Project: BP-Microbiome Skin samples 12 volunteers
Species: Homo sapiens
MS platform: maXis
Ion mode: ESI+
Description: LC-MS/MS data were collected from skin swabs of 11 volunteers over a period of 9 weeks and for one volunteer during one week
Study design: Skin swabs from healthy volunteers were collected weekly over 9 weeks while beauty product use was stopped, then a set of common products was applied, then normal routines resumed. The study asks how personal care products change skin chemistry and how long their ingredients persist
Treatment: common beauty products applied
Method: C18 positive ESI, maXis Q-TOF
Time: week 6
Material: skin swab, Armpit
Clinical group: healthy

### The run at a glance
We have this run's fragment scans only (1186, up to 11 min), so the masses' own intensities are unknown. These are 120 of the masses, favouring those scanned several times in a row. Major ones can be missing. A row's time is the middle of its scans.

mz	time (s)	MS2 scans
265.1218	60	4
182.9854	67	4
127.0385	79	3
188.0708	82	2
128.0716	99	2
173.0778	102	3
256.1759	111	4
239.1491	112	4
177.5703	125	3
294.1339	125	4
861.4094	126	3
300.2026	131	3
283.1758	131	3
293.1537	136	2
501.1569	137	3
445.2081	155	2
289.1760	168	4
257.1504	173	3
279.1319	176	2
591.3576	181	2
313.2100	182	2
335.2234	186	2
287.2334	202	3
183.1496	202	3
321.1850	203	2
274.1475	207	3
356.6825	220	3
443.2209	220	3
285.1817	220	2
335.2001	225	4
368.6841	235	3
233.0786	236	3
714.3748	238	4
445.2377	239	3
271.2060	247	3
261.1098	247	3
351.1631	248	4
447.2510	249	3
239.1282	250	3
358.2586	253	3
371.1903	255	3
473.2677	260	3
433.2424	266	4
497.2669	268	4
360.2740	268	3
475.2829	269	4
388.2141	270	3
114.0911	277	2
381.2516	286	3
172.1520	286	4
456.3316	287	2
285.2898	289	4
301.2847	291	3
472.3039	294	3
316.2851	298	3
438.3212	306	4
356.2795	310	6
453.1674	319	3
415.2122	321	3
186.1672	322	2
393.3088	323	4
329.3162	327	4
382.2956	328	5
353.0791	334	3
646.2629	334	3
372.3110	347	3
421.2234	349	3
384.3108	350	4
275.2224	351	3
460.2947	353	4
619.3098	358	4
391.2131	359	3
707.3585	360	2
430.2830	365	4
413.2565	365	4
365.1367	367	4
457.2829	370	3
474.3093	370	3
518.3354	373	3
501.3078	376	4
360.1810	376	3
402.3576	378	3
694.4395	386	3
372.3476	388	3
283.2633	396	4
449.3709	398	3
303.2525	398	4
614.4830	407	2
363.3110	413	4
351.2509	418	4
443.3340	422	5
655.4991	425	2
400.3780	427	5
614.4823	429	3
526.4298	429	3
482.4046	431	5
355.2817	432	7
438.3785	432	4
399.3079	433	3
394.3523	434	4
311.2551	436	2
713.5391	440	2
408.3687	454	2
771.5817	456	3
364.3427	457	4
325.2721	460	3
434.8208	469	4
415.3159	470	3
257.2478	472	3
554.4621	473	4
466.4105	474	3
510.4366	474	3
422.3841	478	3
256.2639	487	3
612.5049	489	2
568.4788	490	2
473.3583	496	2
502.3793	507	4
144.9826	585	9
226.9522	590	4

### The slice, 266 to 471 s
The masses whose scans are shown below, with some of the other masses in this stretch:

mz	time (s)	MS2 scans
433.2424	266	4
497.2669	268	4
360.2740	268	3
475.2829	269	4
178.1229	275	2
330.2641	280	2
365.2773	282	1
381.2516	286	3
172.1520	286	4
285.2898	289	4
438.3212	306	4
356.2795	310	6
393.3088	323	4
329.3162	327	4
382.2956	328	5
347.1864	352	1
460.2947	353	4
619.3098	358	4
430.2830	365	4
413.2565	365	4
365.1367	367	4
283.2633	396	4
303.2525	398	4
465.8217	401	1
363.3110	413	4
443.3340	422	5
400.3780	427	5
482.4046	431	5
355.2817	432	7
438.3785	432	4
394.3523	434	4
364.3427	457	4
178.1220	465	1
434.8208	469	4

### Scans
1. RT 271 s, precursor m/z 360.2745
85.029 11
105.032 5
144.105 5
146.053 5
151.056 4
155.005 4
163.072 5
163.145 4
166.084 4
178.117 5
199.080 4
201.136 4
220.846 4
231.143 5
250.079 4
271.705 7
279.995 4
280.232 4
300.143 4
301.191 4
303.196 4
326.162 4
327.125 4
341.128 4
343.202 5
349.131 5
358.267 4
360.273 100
Ion formula probably C19H38NO5+. This scan alone may not settle the call.

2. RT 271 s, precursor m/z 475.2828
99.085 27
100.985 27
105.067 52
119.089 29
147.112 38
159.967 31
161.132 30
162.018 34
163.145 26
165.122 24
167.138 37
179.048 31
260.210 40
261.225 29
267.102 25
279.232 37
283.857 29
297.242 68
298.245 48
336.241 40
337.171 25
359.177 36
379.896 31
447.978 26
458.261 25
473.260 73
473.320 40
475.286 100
Ion formula probably C23H43N2O6S+. This scan alone may not settle the call. Estimated probability 0.76.
Peaks: m/z 475.286 C23H43N2O6S+ precursor | m/z 458.261 C23H40NO6S+ | m/z 359.177 C20H27N2O2S+ | m/z 297.242 C18H33O3+ | m/z 279.232 C18H31O2+ | m/z 267.102 C9H19N2O5S+ | m/z 261.225 C15H33OS+ | m/z 165.122 C6H17N2O3+ | m/z 161.132 C12H17+ | m/z 147.112 C6H15N2O2+ | m/z 119.089 C6H15S+ | m/z 105.067 C3H9N2O2+ | m/z 100.985 C3HO4+

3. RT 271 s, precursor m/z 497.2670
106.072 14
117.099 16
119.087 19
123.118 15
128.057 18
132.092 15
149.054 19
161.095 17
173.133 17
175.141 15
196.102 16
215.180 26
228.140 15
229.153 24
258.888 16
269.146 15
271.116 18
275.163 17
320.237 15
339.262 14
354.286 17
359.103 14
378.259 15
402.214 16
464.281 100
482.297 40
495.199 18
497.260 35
Ion formula probably C25H41N2O6S+. This scan alone may not settle the call. Estimated probability 0.71.
Peaks: m/z 339.262 C19H35N2O3+ | m/z 320.237 C23H30N+ | m/z 275.163 C17H23O3+ | m/z 229.153 C11H21N2O3+ | m/z 215.180 C16H23+ | m/z 196.102 C7H18NO3S+ | m/z 173.133 C13H17+ | m/z 161.095 C11H13O+ | m/z 149.054 C4H9N2O4+ | m/z 119.087 C9H11+

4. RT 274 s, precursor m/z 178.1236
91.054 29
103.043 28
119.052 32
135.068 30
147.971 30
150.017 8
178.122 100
Composition C11H16NO+; not identified further. This scan alone may not settle the call.

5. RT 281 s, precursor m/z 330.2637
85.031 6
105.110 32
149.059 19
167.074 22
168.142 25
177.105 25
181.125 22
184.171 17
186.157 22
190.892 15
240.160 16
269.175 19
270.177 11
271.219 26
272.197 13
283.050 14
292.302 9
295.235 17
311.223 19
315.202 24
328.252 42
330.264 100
Ion formula probably C18H36NO4+. This scan alone may not settle the call. Much of the strong signal is not assigned to this ion.

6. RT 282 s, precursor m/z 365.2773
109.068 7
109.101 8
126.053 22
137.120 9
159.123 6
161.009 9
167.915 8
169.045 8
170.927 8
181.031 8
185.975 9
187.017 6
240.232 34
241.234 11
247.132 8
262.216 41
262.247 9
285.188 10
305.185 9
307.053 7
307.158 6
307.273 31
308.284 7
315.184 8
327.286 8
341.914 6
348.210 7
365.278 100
Lauramidopropyl betaine, CCCCCCCCCCCC(=O)NCCC[N+](C)(C)CC(=O)[O-] or a close isomer (C19H38N2O3, [M+Na]+).

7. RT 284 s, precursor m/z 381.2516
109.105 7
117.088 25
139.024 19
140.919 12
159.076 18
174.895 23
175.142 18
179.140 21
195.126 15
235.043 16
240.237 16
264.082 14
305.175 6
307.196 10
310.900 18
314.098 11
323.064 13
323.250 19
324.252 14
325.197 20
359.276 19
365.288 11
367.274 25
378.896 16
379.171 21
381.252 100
Elutes with scan 6, and together they fit one molecule, C19H38N2O3, as [M+Na]+ there and [M+K]+ here. The ion is then C19H38KN2O3+.

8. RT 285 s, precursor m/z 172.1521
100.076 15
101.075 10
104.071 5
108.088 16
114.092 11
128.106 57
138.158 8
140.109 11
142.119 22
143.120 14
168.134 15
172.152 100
No formula scored well. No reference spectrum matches.

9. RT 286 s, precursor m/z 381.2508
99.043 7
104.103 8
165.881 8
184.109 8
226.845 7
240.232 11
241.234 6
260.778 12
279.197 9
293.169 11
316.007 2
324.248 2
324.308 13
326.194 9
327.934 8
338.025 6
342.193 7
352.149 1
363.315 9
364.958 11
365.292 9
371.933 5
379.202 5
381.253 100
Appears at about the same time as scan 6, and together they fit one molecule, C19H38N2O3, as [M+Na]+ there and [M+K]+ here. That would make the ion C19H38KN2O3+.

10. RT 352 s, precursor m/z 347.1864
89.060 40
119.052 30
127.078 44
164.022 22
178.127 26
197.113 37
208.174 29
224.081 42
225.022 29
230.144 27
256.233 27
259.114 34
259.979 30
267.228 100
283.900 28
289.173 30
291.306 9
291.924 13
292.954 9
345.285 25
Losses from the precursor: SO3 to 267.228. Small ions: 89.060 C4H9O2+. No formula scored well. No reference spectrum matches.

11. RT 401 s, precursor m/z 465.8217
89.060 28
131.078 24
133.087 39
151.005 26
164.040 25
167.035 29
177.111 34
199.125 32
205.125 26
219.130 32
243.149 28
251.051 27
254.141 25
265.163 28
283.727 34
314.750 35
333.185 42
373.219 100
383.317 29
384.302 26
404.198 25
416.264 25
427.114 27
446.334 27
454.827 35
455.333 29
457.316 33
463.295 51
Small ions: 89.060 C4H9O2+. No formula scored well. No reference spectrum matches.

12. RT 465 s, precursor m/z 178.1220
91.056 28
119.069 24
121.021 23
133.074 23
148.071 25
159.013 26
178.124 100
Ion formula probably C11H16NO+.

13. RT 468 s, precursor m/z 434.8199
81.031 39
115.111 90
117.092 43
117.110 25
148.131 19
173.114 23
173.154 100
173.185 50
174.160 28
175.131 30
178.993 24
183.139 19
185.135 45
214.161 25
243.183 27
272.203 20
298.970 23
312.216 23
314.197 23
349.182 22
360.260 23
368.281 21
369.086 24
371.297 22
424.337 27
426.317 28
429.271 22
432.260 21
Small ions: 174.160 C8H20N3O+, 117.092 C6H13O2+. No formula scored well. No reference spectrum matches.

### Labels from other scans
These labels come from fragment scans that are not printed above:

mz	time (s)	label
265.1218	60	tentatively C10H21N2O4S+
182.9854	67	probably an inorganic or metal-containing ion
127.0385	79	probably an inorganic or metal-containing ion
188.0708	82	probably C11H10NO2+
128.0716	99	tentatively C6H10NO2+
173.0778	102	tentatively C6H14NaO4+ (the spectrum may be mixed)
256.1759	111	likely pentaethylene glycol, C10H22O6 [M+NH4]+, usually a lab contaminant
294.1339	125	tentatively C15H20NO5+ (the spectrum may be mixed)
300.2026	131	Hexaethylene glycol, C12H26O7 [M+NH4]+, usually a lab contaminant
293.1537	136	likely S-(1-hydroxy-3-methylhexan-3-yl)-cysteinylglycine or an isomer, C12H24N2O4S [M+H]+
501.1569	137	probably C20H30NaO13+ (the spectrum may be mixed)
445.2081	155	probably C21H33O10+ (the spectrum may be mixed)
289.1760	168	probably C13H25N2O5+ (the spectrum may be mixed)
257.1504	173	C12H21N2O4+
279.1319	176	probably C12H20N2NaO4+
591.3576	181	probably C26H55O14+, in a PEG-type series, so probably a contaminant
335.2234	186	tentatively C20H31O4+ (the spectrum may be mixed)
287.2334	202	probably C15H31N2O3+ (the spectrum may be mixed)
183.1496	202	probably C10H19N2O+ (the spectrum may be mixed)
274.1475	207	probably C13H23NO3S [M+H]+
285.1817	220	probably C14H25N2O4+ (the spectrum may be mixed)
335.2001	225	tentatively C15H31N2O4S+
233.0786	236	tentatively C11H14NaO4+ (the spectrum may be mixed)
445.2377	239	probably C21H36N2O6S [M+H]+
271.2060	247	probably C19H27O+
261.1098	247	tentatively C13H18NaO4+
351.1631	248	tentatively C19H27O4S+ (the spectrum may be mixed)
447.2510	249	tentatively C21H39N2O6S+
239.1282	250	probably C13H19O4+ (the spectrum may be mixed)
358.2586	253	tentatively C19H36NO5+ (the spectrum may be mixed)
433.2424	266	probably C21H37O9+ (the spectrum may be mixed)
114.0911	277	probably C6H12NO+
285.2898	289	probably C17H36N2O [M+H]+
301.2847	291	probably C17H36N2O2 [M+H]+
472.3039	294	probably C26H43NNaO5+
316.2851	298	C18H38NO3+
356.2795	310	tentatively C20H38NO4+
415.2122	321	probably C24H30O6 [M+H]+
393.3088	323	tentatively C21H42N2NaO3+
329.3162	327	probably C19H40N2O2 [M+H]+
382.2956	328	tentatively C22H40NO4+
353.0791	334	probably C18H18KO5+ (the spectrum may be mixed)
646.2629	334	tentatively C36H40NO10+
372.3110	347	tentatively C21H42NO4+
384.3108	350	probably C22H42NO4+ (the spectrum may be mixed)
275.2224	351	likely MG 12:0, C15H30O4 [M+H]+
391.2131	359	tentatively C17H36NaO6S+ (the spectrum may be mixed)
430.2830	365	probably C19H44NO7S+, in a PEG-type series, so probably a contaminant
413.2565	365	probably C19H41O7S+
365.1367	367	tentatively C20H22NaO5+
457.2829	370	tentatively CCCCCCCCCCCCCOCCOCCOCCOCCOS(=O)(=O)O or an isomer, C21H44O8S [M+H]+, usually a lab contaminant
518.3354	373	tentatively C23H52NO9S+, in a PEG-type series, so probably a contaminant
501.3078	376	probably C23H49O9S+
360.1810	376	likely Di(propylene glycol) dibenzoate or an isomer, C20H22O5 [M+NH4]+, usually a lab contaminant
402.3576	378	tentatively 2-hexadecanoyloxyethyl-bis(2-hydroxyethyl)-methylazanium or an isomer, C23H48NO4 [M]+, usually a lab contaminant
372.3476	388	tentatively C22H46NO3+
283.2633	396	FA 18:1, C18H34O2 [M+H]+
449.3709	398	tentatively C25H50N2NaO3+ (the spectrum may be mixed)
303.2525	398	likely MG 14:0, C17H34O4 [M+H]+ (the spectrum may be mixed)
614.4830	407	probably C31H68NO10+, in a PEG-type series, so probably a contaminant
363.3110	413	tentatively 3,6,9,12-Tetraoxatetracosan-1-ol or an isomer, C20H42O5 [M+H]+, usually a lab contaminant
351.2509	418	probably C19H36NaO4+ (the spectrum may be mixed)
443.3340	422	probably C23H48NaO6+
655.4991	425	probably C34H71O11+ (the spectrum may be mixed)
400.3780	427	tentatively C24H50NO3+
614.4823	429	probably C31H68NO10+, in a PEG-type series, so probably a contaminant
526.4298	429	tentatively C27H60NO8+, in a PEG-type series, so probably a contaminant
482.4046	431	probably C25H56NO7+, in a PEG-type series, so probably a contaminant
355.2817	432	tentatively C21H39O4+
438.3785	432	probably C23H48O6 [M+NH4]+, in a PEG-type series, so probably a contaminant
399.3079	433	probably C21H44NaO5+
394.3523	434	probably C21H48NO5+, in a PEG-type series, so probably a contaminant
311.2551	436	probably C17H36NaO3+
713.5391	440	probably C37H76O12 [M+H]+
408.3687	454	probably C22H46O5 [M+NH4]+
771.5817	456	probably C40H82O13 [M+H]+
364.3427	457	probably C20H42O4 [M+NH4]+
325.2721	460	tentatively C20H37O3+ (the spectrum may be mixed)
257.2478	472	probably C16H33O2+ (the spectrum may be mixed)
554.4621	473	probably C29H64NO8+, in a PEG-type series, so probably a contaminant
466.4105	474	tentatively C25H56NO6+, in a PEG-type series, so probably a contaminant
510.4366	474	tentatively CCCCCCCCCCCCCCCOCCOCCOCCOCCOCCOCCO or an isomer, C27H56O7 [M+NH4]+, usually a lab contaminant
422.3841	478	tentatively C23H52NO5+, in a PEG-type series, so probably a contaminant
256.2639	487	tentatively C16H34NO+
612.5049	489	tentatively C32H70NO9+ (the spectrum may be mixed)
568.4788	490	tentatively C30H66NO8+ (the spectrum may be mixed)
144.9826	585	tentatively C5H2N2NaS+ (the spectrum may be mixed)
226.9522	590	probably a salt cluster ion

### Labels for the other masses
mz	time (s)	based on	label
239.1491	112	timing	probably [M+H]+ of the molecule that gives 256.1759 (likely pentaethylene glycol), usually a lab contaminant
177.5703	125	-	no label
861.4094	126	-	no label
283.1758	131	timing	probably [M+H]+ of the molecule that gives 300.2026 (Hexaethylene glycol), usually a lab contaminant
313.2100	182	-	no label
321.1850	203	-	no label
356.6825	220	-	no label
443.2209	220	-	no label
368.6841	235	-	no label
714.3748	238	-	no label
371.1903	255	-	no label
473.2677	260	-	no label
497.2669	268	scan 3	tentatively C25H41N2O6S+
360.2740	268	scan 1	tentatively C19H38NO5+
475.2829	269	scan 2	tentatively C23H43N2O6S+
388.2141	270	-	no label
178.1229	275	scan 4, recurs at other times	probably C11H16NO+ (perhaps background, or a peak's tail)
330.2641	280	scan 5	tentatively C18H36NO4+ (the spectrum may be mixed)
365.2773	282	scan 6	likely Lauramidopropyl betaine or an isomer, C19H38N2O3 [M+Na]+, usually a lab contaminant
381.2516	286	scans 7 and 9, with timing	probably [M+K]+ of the molecule that gives 365.2773 (likely Lauramidopropyl betaine or an isomer), usually a lab contaminant
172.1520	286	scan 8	no label
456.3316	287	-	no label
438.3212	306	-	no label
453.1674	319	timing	probably [M+K]+ of the molecule that gives 415.2122 (C24H30O6)
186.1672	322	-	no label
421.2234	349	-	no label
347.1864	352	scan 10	no label
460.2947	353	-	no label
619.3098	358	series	likely an ethoxylated polymer, one of a series with steps of C2H4O
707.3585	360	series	likely an ethoxylated polymer, one of a series with steps of C2H4O
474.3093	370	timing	probably [M+NH4]+ of the molecule that gives 457.2829 (tentatively CCCCCCCCCCCCCOCCOCCOCCOCCOS(=O)(=O)O or an isomer), usually a lab contaminant
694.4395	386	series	likely an ethoxylated polymer, one of a series with steps of C2H4O
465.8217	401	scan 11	no label
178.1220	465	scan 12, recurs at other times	tentatively C11H16NO+ (perhaps background, or a peak's tail)
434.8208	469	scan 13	no label
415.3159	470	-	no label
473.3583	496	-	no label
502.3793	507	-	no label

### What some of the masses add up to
- At 111 s, 2 masses probably come from one molecule, likely pentaethylene glycol (C10H22O6), usually a lab contaminant: 256.1759 [M+NH4]+ and 239.1491 [M+H]+.
- At 131 s, 2 masses probably come from one molecule, Hexaethylene glycol (C12H26O7), usually a lab contaminant: 300.2026 [M+NH4]+ and 283.1758 [M+H]+.
- At 282 s, 2 masses probably come from one molecule, likely Lauramidopropyl betaine or an isomer (C19H38N2O3), usually a lab contaminant: 365.2773 [M+Na]+ and 381.2516 [M+K]+.
- At 321 s, 2 masses probably come from one molecule, C24H30O6: 415.2122 [M+H]+ and 453.1674 [M+K]+.
- At 370 s, 2 masses probably come from one molecule, tentatively CCCCCCCCCCCCCOCCOCCOCCOCCOS(=O)(=O)O or an isomer (C21H44O8S), usually a lab contaminant: 457.2829 [M+H]+ and 474.3093 [M+NH4]+.